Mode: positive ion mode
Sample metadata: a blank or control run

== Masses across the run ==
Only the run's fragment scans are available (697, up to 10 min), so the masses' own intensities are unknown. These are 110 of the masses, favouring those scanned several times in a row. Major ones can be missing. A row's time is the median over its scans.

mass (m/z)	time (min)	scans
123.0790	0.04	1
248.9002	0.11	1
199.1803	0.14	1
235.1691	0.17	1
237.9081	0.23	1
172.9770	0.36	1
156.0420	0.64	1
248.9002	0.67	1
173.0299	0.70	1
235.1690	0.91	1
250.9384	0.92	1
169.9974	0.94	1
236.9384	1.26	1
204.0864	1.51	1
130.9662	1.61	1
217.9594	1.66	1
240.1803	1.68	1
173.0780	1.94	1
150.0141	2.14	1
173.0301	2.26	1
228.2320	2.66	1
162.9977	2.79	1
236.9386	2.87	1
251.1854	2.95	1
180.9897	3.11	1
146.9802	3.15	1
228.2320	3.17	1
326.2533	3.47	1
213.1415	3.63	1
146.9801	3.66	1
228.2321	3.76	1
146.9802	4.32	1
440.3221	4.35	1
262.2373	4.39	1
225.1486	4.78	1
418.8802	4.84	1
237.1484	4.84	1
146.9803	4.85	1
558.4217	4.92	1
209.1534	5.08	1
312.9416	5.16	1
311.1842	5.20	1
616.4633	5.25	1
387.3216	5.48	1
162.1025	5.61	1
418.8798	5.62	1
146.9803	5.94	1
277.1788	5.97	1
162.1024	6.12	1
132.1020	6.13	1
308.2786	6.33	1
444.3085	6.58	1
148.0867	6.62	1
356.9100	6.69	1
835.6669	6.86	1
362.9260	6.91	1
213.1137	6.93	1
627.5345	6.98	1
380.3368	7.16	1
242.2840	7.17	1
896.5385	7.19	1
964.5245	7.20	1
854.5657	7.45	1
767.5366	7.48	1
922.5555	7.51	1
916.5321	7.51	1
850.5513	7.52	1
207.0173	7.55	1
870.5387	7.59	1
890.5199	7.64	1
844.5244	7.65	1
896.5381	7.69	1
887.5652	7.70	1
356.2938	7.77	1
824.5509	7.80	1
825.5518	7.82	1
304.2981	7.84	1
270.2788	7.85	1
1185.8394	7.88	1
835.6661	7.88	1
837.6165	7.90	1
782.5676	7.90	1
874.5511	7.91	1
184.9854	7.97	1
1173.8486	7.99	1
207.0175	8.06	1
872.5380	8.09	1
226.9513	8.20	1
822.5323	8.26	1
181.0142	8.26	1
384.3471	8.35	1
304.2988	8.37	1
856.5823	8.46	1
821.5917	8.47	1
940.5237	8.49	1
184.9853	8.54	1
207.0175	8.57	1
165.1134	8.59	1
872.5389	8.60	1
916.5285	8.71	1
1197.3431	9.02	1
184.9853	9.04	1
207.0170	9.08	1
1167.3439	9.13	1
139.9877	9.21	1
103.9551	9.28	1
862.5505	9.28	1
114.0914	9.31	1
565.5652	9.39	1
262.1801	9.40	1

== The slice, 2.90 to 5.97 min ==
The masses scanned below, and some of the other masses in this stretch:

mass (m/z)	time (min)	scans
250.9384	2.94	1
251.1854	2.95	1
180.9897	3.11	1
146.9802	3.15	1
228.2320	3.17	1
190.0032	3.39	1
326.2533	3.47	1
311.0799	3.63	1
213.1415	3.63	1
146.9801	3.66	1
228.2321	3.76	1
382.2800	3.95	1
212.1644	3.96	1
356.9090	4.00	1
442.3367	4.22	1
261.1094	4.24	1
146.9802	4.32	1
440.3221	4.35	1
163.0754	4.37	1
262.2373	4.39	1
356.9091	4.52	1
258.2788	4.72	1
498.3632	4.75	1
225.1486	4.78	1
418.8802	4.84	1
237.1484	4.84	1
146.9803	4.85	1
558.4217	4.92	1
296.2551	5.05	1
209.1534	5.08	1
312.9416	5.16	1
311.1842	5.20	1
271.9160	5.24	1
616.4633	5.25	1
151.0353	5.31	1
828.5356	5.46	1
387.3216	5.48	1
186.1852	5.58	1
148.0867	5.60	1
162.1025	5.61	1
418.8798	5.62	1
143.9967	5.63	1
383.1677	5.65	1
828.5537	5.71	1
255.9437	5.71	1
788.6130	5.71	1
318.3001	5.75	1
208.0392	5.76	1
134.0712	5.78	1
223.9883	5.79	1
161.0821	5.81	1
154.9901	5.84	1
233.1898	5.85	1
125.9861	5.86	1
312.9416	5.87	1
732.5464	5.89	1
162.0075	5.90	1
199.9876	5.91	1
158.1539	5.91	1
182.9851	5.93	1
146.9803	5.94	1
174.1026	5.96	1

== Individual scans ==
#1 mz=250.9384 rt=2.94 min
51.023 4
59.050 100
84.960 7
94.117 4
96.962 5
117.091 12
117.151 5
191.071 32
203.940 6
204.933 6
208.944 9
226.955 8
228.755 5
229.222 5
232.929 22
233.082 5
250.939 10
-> Losses from the precursor: H2O to 232.929. Formula: undetermined. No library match.

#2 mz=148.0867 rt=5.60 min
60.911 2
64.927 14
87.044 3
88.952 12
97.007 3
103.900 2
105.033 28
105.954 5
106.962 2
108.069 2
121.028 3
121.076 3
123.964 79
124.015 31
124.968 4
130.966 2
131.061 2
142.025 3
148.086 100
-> Tentative composition C8H10N3+. This scan alone may not settle the call.

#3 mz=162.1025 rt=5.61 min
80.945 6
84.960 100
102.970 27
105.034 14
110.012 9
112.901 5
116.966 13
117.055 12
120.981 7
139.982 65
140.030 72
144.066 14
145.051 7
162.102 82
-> Likely inorganic or metal-containing ion. This scan alone may not settle the call.

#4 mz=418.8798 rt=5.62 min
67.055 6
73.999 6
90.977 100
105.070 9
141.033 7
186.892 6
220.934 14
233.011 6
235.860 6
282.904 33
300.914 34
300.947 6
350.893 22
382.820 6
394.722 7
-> Likely inorganic or metal-containing ion.

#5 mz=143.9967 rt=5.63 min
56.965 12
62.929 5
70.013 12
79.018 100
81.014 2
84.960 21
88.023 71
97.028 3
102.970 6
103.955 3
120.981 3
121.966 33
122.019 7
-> Likely inorganic or metal-containing ion. This scan alone may not settle the call.

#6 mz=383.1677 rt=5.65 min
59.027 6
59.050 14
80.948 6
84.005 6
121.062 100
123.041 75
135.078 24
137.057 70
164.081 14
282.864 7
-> Ranked ion formulas (unconfirmed): C17H28NaO8+, score 0.17. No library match.

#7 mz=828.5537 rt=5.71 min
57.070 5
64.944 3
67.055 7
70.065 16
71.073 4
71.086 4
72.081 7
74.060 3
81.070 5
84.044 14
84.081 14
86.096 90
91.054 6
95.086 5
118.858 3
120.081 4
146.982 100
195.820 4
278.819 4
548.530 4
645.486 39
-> C46H80NNaO8P+; most likely C46H80NO8P as [M+Na]+. No structure assigned. Likely class: Glycerophospholipids.
Peak assignments: 57.070: C4H9+; 67.055: C5H7+; 70.065: C4H8N+; 71.086: C5H11+; 72.081: C4H10N+; 81.070: C6H9+; 84.044: C4H6NO+; 84.081: C5H10N+; 86.096: C5H12N+; 91.054: C7H7+; 95.086: C7H11+; 146.982: C2H5NaO4P+

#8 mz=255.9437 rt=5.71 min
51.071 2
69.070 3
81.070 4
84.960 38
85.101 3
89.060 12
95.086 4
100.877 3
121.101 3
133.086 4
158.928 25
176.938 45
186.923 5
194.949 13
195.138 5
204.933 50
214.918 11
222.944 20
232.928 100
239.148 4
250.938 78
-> Likely inorganic or metal-containing ion.

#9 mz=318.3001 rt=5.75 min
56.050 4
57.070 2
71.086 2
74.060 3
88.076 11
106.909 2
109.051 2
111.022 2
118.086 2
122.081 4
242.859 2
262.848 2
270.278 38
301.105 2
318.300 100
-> [M+H]+ of C18H39NO3; a weak lead is N,N-bis(2-hydroxyethyl)tetradecan-1-amine oxide, CCCCCCCCCCCCCC[N+]([O-])(CCO)CCO or something close to it. Likely class: Organonitrogen compounds.
Peak assignments: 56.050: C3H6N+; 57.070: C4H9+; 71.086: C5H11+; 74.060: C3H8NO+; 88.076: C4H10NO+; 118.086: C5H12NO2+; 122.081: C4H12NO3+; 270.278: C17H36NO+; 318.300: C18H40NO3+ precursor

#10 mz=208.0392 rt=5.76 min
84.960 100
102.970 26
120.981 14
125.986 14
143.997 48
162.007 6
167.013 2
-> Probably not a sample metabolite as such: calcium adduct ion, CaC7H10N3O2+.

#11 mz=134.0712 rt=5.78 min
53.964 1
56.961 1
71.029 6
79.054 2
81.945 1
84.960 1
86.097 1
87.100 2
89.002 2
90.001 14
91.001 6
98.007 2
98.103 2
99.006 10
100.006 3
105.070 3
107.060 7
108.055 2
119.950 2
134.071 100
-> C7H8N3+; most likely C7H7N3 as [M+H]+. No structure assigned.

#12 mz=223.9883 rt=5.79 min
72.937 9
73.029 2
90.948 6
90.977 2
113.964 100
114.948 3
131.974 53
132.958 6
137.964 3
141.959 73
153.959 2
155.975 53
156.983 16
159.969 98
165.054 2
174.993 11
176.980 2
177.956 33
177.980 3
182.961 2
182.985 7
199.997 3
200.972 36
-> Likely inorganic or metal-containing ion.

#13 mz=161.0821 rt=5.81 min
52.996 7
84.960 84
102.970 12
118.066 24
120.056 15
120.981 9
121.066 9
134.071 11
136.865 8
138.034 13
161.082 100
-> C8H9N4+; most likely C8H8N4 as [M+H]+. No structure assigned.

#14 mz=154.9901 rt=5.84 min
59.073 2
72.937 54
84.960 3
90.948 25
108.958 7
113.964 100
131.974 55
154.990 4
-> Likely inorganic or metal-containing ion.

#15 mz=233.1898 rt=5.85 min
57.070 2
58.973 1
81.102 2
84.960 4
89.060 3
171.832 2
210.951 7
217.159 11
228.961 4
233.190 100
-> Tentative composition C16H25O+. This scan alone may not settle the call.

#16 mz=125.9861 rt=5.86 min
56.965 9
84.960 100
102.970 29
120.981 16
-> Probably not a sample metabolite as such: calcium adduct ion, CaC3H4NO2+.

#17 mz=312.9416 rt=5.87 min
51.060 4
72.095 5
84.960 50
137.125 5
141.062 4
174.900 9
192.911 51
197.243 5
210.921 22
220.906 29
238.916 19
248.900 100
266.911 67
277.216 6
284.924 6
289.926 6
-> Likely inorganic or metal-containing ion.

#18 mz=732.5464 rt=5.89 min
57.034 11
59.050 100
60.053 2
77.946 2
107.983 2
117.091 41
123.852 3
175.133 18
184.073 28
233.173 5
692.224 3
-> [M+NH4]+ of C36H74O13, probably PPG (12), CC(O)COC(C)COC(C)COC(C)COC(C)COC(C)COC(C)COC(C)COC(C)COC(C)COC(C)COC(C)CO. Likely class: Organooxygen compounds.
Candidates for C36H74O13 [M+NH4]+, with the chance of each: PPG (12), CC(O)COC(C)COC(C)COC(C)COC(C)COC(C)COC(C)COC(C)COC(C)COC(C)COC(C)COC(C)CO, p=0.78; none of these, p=0.22
Peak assignments: 57.034: C3H5O+; 59.050: C3H7O+; 117.091: C6H13O2+; 175.133: C9H19O3+

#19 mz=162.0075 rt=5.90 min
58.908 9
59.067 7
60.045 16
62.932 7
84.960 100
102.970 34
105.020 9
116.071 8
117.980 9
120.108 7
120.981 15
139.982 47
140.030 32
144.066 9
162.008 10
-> Likely inorganic or metal-containing ion.

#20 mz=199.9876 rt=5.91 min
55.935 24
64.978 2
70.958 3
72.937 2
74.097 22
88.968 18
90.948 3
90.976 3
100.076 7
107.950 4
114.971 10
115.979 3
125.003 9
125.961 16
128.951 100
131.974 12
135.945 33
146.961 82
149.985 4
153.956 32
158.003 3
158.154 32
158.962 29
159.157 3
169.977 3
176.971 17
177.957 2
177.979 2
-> Likely inorganic or metal-containing ion.

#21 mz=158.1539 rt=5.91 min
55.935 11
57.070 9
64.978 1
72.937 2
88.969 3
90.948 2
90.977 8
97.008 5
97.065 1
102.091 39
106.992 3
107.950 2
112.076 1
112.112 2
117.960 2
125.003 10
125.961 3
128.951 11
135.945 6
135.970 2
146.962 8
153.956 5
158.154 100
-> C9H20NO+; most likely C9H19NO as [M+H]+. No structure assigned.

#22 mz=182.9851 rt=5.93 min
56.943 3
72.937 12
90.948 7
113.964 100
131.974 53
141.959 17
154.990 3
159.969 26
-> Likely inorganic or metal-containing ion.

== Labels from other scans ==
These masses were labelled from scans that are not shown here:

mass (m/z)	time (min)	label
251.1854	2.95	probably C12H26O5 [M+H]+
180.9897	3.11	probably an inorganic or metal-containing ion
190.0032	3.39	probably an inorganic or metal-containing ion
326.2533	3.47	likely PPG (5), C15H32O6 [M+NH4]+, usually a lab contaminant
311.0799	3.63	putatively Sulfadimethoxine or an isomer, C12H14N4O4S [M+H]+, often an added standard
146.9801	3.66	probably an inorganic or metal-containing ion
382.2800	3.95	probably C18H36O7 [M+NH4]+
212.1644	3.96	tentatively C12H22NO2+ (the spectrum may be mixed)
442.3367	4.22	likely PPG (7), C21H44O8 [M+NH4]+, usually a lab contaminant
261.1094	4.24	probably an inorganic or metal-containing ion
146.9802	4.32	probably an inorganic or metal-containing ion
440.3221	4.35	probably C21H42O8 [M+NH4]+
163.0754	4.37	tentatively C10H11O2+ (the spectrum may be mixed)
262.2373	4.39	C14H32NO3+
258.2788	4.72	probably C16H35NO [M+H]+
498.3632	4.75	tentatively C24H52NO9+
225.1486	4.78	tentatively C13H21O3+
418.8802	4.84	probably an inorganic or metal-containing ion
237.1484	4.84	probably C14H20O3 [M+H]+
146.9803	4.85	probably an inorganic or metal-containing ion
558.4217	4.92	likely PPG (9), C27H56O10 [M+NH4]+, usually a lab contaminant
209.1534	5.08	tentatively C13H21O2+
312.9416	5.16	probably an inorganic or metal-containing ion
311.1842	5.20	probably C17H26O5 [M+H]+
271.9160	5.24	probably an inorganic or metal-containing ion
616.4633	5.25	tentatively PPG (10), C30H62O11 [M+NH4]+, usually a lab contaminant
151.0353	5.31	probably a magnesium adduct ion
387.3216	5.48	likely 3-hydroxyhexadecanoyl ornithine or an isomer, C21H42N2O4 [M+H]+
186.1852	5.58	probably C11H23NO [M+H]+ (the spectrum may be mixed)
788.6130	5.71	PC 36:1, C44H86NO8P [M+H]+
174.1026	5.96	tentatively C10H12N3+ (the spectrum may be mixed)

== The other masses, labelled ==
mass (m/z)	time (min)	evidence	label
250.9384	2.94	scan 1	not assigned
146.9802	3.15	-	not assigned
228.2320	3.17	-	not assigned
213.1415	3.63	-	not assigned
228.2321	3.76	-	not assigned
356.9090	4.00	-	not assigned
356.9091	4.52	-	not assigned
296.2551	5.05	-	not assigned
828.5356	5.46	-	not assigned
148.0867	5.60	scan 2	tentatively C8H10N3+
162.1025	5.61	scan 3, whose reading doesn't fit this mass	not assigned
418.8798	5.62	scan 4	probably an inorganic or metal-containing ion
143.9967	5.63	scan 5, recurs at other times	probably an inorganic or metal-containing ion (perhaps background, or a peak's tail)
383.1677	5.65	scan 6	not assigned
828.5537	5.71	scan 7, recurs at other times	probably C46H80NO8P [M+Na]+ (perhaps background, or a peak's tail)
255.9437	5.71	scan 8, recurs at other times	probably an inorganic or metal-containing ion (perhaps background, or a peak's tail)
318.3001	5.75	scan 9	tentatively N,N-bis(2-hydroxyethyl)tetradecan-1-amine oxide or an isomer, C18H39NO3 [M+H]+, usually a lab contaminant
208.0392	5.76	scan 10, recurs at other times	probably a calcium adduct ion (perhaps background, or a peak's tail)
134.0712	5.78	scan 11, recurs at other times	probably C7H7N3 [M+H]+ (perhaps background, or a peak's tail)
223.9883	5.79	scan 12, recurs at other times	probably an inorganic or metal-containing ion (perhaps background, or a peak's tail)
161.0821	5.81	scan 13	probably C8H8N4 [M+H]+
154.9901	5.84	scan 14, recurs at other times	probably an inorganic or metal-containing ion (perhaps background, or a peak's tail)
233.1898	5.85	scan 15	tentatively C16H25O+
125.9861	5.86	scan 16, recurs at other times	probably a calcium adduct ion (perhaps background, or a peak's tail)
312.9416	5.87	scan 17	probably an inorganic or metal-containing ion
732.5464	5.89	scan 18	likely PPG (12), C36H74O13 [M+NH4]+, usually a lab contaminant
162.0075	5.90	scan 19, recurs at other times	probably an inorganic or metal-containing ion (perhaps background, or a peak's tail)
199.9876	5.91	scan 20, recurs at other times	probably an inorganic or metal-containing ion (perhaps background, or a peak's tail)
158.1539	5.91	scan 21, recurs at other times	probably C9H19NO [M+H]+ (perhaps background, or a peak's tail)
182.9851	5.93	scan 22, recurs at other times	probably an inorganic or metal-containing ion (perhaps background, or a peak's tail)
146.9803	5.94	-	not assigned